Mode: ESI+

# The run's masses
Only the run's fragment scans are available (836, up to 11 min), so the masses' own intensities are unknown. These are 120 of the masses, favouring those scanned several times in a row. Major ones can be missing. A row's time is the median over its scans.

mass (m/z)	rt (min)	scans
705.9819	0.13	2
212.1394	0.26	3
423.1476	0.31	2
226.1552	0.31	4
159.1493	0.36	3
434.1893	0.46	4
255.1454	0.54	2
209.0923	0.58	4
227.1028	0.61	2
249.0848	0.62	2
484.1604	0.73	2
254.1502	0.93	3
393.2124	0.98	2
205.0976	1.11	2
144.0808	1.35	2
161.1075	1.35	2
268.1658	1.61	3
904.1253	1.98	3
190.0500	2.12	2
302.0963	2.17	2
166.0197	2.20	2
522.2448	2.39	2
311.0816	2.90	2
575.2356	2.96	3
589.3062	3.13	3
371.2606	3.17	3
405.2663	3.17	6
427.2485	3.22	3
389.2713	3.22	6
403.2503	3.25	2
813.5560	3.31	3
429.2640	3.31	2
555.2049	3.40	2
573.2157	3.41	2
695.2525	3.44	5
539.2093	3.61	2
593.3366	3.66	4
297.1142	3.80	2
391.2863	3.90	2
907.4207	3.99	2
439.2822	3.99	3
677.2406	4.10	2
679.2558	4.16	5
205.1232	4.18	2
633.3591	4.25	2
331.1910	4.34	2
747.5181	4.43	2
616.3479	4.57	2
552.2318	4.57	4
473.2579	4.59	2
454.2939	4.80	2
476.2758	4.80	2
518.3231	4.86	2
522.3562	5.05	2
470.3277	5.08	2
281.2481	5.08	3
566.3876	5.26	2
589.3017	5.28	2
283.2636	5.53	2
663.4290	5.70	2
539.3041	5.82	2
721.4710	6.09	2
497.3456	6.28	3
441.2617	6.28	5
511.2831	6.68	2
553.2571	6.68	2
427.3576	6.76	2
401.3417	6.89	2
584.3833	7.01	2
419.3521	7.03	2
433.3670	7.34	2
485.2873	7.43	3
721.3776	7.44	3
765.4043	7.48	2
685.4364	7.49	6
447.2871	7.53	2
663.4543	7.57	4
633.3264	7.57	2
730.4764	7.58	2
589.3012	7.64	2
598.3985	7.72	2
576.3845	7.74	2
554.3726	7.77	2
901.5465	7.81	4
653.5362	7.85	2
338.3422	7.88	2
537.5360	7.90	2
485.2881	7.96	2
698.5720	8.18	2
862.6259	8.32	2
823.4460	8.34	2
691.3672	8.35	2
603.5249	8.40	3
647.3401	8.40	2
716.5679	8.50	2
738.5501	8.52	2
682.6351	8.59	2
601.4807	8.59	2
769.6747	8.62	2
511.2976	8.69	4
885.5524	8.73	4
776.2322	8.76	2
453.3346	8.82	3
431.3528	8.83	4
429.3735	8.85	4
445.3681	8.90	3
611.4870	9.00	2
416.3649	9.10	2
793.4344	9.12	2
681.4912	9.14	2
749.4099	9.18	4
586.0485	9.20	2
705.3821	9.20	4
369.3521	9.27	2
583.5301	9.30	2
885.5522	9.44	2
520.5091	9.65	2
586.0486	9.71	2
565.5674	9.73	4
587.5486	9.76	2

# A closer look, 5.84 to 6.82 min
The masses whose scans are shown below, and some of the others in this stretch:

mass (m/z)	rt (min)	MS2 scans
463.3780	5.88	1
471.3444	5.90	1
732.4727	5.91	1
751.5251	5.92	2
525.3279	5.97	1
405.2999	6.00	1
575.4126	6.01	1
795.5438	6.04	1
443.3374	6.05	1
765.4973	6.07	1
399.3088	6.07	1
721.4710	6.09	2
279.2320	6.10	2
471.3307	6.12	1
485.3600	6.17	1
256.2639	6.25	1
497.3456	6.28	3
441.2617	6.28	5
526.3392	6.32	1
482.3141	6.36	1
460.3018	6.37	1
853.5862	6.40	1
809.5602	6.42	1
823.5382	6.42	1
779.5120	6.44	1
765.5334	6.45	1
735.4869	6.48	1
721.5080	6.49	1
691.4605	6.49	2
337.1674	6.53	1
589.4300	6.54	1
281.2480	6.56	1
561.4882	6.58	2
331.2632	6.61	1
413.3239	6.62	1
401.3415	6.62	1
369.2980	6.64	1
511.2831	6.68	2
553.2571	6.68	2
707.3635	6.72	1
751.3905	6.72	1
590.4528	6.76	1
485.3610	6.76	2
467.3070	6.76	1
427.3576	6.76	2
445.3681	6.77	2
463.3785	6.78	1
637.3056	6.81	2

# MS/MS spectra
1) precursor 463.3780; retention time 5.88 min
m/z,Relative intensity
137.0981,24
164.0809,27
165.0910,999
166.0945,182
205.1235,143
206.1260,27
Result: Best ion formula, uncertain: C29H51O4+. Confidence 0.80.
Peak formulas, by exact mass:
- 165.0910 C10H13O2+
- 205.1235 C13H17O2+

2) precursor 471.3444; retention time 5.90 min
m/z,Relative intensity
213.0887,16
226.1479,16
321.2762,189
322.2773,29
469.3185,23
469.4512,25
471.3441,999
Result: Best ion formula, uncertain: C28H48NaO4+. This scan alone may not settle the call. Confidence 0.72.
Peak formulas, by exact mass:
- 213.0887 C12H14NaO2+
- 321.2762 C19H38NaO2+
- 471.3441 C28H48NaO4+ precursor

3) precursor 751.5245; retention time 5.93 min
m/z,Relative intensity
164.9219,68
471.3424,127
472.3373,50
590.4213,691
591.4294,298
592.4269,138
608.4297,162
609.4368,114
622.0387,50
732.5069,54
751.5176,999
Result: Tentative formulas, best first: C38H76N2O10P+, score 0.08. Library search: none.

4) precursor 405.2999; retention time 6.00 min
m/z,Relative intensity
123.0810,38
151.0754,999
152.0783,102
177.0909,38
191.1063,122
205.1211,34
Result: Likely 11'-Carboxy-gamma-chromanol, Cc1c(O)cc2c(c1C)OC(C)(CCCC(C)CCCC(C)CCC(=O)O)CC2 or a close isomer (C25H40O4, [M+H]+). Confidence 0.71.
Peak formulas, by exact mass:
- 151.0754 C9H11O2+
- 191.1063 C12H15O2+

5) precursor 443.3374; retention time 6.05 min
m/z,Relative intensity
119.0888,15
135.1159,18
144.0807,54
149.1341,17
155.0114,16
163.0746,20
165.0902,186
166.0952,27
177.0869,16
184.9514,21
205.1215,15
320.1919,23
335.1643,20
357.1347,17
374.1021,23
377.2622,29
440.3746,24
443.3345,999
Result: Fragments with one fitting formula: 144.0807 C10H10N+. No confident formula. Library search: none.

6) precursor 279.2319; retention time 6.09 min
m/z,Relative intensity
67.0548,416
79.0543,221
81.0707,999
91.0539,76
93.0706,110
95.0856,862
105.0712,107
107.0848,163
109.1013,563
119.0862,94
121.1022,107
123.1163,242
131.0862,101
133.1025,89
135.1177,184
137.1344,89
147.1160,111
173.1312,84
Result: Ion formula C18H31O2+; adduct and structure open. Confidence 1.00. Likely class: Fatty Acyls.
Peak formulas, by exact mass:
- 67.0548 C5H7+
- 79.0543 C6H7+
- 81.0707 C6H9+
- 91.0539 C7H7+
- 93.0706 C7H9+
- 95.0856 C7H11+
- 107.0848 C8H11+
- 109.1013 C8H13+
- 119.0862 C9H11+
- 121.1022 C9H13+
- 123.1163 C9H15+
- 131.0862 C10H11+
- 135.1177 C10H15+
- 147.1160 C11H15+

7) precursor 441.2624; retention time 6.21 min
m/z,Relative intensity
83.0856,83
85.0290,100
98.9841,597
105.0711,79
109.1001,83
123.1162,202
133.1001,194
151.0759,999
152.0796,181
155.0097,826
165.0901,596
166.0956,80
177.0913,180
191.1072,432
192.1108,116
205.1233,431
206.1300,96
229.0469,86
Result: Tentatively the lipid LPG O-14:1 (C20H41O8P, [M+H]+). Confidence 0.59.
Peak formulas, by exact mass:
- 83.0856 C6H11+
- 85.0290 C4H5O2+
- 98.9841 H4O4P+
- 105.0711 C8H9+
- 123.1162 C9H15+
- 151.0759 C9H11O2+
- 155.0097 C3H8O5P+
- 177.0913 C11H13O2+
- 191.1072 C12H15O2+
- 205.1233 C13H17O2+
- 229.0469 C6H14O7P+

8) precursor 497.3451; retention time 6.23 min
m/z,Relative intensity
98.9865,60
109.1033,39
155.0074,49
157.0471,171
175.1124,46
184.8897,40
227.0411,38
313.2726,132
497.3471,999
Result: Best ion formula, uncertain: C26H50NaO7+. Confidence 0.53.
Peak formulas, by exact mass:
- 157.0471 C5H10NaO4+
- 175.1124 C12H15O+
- 313.2726 C19H37O3+
- 497.3471 C26H50NaO7+ precursor

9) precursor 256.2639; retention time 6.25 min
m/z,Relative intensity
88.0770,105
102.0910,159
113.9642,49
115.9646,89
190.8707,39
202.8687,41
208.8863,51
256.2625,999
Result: Ion formula C16H34NO+; adduct and structure open. This scan alone may not settle the call.

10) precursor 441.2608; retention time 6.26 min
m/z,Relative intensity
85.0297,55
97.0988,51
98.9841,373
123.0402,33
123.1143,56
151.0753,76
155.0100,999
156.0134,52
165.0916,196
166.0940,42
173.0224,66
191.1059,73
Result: Tentatively the lipid LPG O-14:1 (C20H41O8P, [M+H]+). Confidence 0.53.
Peak formulas, by exact mass:
- 98.9841 H4O4P+
- 151.0753 C9H11O2+
- 155.0100 C3H8O5P+
- 165.0916 C10H13O2+
- 173.0224 C3H10O6P+
- 191.1059 C12H15O2+

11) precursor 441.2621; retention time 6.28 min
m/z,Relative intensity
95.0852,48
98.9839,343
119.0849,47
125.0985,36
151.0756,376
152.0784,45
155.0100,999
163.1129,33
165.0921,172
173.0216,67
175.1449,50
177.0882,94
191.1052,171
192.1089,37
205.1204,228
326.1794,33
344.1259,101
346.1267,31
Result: Tentatively the lipid LPG O-14:1 (C20H41O8P, [M+H]+). Confidence 0.62.
Peak formulas, by exact mass:
- 95.0852 C7H11+
- 98.9839 H4O4P+
- 119.0849 C9H11+
- 151.0756 C9H11O2+
- 155.0100 C3H8O5P+
- 165.0921 C10H13O2+
- 173.0216 C3H10O6P+

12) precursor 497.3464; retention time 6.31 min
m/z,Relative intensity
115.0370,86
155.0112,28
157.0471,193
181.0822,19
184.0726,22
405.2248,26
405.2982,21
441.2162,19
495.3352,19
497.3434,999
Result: Tentative formulas, best first: C26H50NaO7+, score 0.13. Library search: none.

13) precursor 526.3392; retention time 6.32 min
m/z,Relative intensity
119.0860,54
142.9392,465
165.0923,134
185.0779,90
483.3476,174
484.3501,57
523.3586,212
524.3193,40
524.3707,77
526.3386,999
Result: Fragments with one fitting formula: 165.0923 C10H13O2+, 119.0860 C9H11+. No confident formula. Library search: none.

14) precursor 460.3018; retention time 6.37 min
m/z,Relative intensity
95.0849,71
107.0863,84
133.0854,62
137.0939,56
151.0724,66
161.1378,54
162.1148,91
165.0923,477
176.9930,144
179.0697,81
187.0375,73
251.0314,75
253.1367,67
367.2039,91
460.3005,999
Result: Fragments with one fitting formula: 165.0923 C10H13O2+, 107.0863 C8H11+, 95.0849 C7H11+. No confident formula. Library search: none.

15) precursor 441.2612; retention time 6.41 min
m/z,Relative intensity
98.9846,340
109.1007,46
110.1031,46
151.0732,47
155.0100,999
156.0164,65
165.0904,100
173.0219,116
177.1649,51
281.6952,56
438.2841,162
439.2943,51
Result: Tentatively the lipid LPG O-14:1 (C20H41O8P, [M+H]+). Confidence 0.53.
Peak formulas, by exact mass:
- 98.9846 H4O4P+
- 109.1007 C8H13+
- 155.0100 C3H8O5P+
- 165.0904 C10H13O2+
- 173.0219 C3H10O6P+
- 177.1649 C13H21+

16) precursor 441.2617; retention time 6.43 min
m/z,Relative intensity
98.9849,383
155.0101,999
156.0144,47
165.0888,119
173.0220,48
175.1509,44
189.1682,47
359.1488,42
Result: Tentatively the lipid LPG O-14:1 (C20H41O8P, [M+H]+). Confidence 0.54.
Peak formulas, by exact mass:
- 98.9849 H4O4P+
- 155.0101 C3H8O5P+
- 173.0220 C3H10O6P+

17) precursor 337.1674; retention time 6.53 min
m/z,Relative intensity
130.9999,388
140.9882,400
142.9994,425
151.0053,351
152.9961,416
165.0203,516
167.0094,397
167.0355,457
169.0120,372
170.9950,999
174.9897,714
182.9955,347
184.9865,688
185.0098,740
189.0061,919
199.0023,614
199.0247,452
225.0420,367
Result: Likely metal adduct ion. This scan alone may not settle the call. Confidence 0.55.

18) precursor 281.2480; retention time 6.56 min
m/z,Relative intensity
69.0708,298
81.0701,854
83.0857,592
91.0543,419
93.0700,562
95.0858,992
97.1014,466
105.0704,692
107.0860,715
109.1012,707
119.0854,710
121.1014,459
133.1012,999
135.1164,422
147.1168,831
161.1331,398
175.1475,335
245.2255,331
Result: Ion formula C18H33O2+; adduct and structure open. Confidence 1.00.
Peak formulas, by exact mass:
- 69.0708 C5H9+
- 81.0701 C6H9+
- 83.0857 C6H11+
- 91.0543 C7H7+
- 93.0700 C7H9+
- 95.0858 C7H11+
- 97.1014 C7H13+
- 105.0704 C8H9+
- 107.0860 C8H11+
- 109.1012 C8H13+
- 119.0854 C9H11+
- 121.1014 C9H13+
- 133.1012 C10H13+
- 135.1164 C10H15+
- 147.1168 C11H15+
- 245.2255 C18H29+

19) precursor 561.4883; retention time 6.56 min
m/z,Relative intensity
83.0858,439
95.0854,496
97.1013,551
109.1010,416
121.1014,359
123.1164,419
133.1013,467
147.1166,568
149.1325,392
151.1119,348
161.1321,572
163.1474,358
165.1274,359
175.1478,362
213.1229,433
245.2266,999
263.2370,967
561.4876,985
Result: Ion formula C36H65O4+; adduct and structure open. Confidence 1.00.
Peak formulas, by exact mass:
- 83.0858 C6H11+
- 95.0854 C7H11+
- 97.1013 C7H13+
- 109.1010 C8H13+
- 121.1014 C9H13+
- 123.1164 C9H15+
- 133.1013 C10H13+
- 147.1166 C11H15+
- 149.1325 C11H17+
- 151.1119 C10H15O+
- 161.1321 C12H17+
- 163.1474 C12H19+
- 165.1274 C11H17O+
- 175.1478 C13H19+
- 245.2266 C18H29+
- 263.2370 C18H31O+
- 561.4876 C36H65O4+ precursor

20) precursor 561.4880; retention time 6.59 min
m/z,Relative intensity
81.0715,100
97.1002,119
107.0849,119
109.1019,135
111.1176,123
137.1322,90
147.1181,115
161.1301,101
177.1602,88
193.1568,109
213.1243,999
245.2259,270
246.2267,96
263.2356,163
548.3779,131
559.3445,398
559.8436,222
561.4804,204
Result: Best ion formula, uncertain: C36H65O4+. Much of the strong signal is not assigned to this ion.

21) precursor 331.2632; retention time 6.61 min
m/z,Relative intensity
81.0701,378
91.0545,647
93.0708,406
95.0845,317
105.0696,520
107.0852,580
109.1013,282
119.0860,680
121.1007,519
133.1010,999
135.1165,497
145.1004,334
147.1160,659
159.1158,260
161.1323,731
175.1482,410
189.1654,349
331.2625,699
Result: Tentatively the lipid FA 22:4;O (C22H36O3, [M+H-H2O]+). Confidence 0.82.
Peak formulas, by exact mass:
- 81.0701 C6H9+
- 91.0545 C7H7+
- 93.0708 C7H9+
- 105.0696 C8H9+
- 107.0852 C8H11+
- 109.1013 C8H13+
- 119.0860 C9H11+
- 121.1007 C9H13+
- 133.1010 C10H13+
- 135.1165 C10H15+
- 145.1004 C11H13+
- 161.1323 C12H17+
- 175.1482 C13H19+
- 331.2625 C22H35O2+ precursor

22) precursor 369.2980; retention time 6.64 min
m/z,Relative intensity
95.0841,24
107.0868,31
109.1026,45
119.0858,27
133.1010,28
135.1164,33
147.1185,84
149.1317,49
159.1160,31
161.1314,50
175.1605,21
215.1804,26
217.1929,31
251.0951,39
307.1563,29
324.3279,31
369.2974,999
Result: Best ion formula, uncertain: C20H42NaO4+. This scan alone may not settle the call.

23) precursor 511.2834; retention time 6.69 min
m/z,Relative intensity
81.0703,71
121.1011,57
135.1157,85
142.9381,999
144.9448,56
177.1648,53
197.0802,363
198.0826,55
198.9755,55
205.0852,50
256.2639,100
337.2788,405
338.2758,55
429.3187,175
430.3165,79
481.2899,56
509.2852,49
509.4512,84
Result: Fragments with one fitting formula: 121.1011 C9H13+, 81.0703 C6H9+. No confident formula. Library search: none.

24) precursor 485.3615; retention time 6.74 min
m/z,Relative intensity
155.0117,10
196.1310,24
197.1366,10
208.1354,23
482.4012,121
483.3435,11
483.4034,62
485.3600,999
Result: Best ion formula, uncertain: C29H50NaO4+. This ion alone may not settle the call.

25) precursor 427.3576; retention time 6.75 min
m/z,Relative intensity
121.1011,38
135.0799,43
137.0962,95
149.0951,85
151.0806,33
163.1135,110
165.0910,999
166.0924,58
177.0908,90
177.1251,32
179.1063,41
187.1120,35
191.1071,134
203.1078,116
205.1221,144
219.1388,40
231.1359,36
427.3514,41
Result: Tentatively CC(C)=CCCC(C)=CCCC(C)CCCC1(C)CCc2c(C)c(O)c(C)c(C)c2O1 (C29H46O2, [M+H]+). Confidence 0.50.
Peak formulas, by exact mass:
- 135.0799 C9H11O+
- 137.0962 C9H13O+
- 165.0910 C10H13O2+
- 177.0908 C11H13O2+
- 179.1063 C11H15O2+
- 191.1071 C12H15O2+
- 203.1078 C13H15O2+
- 205.1221 C13H17O2+
- 219.1388 C14H19O2+
Ranked candidates:
- 50% CC(C)=CCCC(C)=CCCC(C)CCCC1(C)CCc2c(C)c(O)c(C)c(C)c2O1 as [M+H]+
- 3% Cc1c(C)c2c(c(C)c1O)CCC(C)(CCCC(C)CCCC(C)CCCC(C)C=O)O2 as [M+H-H2O]+ (in silico)
- 47% other

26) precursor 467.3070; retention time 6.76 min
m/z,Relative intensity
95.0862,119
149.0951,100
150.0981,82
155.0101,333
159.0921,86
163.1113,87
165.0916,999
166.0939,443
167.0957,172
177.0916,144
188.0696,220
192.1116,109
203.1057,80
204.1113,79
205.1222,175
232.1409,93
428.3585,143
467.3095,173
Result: Fragments with one fitting formula: 159.0921 C10H11N2+, 95.0862 C7H11+. No confident formula. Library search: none.

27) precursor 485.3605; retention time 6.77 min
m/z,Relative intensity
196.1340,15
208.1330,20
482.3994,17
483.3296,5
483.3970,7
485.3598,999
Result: Best ion formula, uncertain: C29H50NaO4+. This ion alone may not settle the call.

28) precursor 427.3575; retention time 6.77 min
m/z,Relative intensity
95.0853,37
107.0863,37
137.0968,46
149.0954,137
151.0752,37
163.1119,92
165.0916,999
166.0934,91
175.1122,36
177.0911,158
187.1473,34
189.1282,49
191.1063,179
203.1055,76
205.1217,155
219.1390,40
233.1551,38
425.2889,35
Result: Ion formula C29H47O2+; adduct and structure open. Confidence 0.94.
Peak formulas, by exact mass:
- 137.0968 C9H13O+
- 149.0954 C10H13O+
- 163.1119 C11H15O+
- 165.0916 C10H13O2+
- 177.0911 C11H13O2+
- 189.1282 C13H17O+
- 191.1063 C12H15O2+
- 205.1217 C13H17O2+
Ranked candidates for C29H46O2 [M+H]+:
- 48% CC(C)=CCCC(C)=CCCC(C)CCCC1(C)CCc2c(C)c(O)c(C)c(C)c2O1
- 52% other

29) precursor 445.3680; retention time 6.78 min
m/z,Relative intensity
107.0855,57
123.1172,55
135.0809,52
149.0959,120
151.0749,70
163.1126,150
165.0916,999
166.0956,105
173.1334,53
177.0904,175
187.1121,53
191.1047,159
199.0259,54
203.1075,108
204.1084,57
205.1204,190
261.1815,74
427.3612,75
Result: Ion formula C29H49O3+; adduct and structure open. Confidence 1.00. Likely class: Prenol lipids.
Peak formulas, by exact mass:
- 107.0855 C8H11+
- 123.1172 C9H15+
- 135.0809 C9H11O+
- 149.0959 C10H13O+
- 151.0749 C9H11O2+
- 163.1126 C11H15O+
- 165.0916 C10H13O2+
- 173.1334 C13H17+
- 177.0904 C11H13O2+
- 187.1121 C13H15O+
- 203.1075 C13H15O2+

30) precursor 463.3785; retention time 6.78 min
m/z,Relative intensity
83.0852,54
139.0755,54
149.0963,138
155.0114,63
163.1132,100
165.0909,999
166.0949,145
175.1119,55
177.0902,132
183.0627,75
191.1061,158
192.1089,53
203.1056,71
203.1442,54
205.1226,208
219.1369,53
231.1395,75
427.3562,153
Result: Ion C29H51O4+, likely [M+H]+ of C29H50O4; structure open. Confidence 0.95.
Peak formulas, by exact mass:
- 83.0852 C6H11+
- 139.0755 C8H11O2+
- 149.0963 C10H13O+
- 165.0909 C10H13O2+
- 175.1119 C12H15O+
- 177.0902 C11H13O2+
- 191.1061 C12H15O2+
- 203.1442 C14H19O+
- 205.1226 C13H17O2+
- 231.1395 C15H19O2+
- 427.3562 C29H47O2+
Ranked candidates for C29H50O4 [M+H]+:
- 22% Cc1c(C)c2c(c(C)c1O)CCC(C)(CCCC(C)CCCC(C)(O)CCCC(C)(C)O)O2
- 5% Cc1c(C)c2c(c(C)c1O)CCC(C)(CCCC(C)CC(O)CC(C)CCCC(C)(C)O)O2
- 4% CC1=C(C)C(=O)C(CCC(C)(O)CCCC(C)CCCC(C)CCCC(C)CO)=C(C)C1=O
- 69% other

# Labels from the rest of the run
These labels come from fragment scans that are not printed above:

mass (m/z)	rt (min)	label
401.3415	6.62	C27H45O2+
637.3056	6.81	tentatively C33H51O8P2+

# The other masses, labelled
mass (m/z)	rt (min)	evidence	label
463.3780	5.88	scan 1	tentatively C29H51O4+
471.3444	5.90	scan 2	tentatively C28H48NaO4+
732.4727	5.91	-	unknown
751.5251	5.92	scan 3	unknown
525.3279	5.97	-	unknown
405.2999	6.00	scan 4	likely 11'-Carboxy-gamma-chromanol or an isomer, C25H40O4 [M+H]+
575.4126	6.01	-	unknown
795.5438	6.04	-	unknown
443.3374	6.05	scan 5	unknown
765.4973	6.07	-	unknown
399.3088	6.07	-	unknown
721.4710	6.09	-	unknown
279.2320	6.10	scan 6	C18H31O2+
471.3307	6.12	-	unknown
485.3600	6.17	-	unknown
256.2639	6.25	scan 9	probably C16H34NO+
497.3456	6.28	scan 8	tentatively C26H50NaO7+
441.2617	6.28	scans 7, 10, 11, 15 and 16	tentatively LPG O-14:1, C20H41O8P [M+H]+
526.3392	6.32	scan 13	unknown
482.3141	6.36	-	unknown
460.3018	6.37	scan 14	unknown
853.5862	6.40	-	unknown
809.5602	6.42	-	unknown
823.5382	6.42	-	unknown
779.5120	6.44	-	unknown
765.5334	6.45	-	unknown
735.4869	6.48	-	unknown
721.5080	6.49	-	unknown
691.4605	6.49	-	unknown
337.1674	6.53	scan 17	probably a metal adduct ion
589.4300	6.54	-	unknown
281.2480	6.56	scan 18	C18H33O2+
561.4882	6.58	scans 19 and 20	C36H65O4+
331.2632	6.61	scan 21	tentatively FA 22:4;O, C22H36O3 [M+H-H2O]+
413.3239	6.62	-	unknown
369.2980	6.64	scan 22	tentatively C20H42NaO4+
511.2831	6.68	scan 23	unknown
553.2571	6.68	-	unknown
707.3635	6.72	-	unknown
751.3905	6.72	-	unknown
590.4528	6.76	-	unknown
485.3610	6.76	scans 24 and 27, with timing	probably [M+Na]+ of the molecule that gives 463.3785 (C29H50O4)
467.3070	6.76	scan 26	unknown
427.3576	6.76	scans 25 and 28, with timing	tentatively CC(C)=CCCC(C)=CCCC(C)CCCC1(C)CCc2c(C)c(O)c(C)c(C)c2O1, C29H46O2 [M+H]+, though it may just be [M+H-2H2O]+ of the molecule that gives 463.3785 (C29H50O4)
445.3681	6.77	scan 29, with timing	probably [M+H-H2O]+ of the molecule that gives 463.3785 (C29H50O4)
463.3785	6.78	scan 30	probably C29H50O4 [M+H]+

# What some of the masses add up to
- At 6.78 min, 3 masses probably come from one molecule, C29H50O4: 463.3785 [M+H]+, 485.3610 [M+Na]+ and 445.3681 [M+H-H2O]+.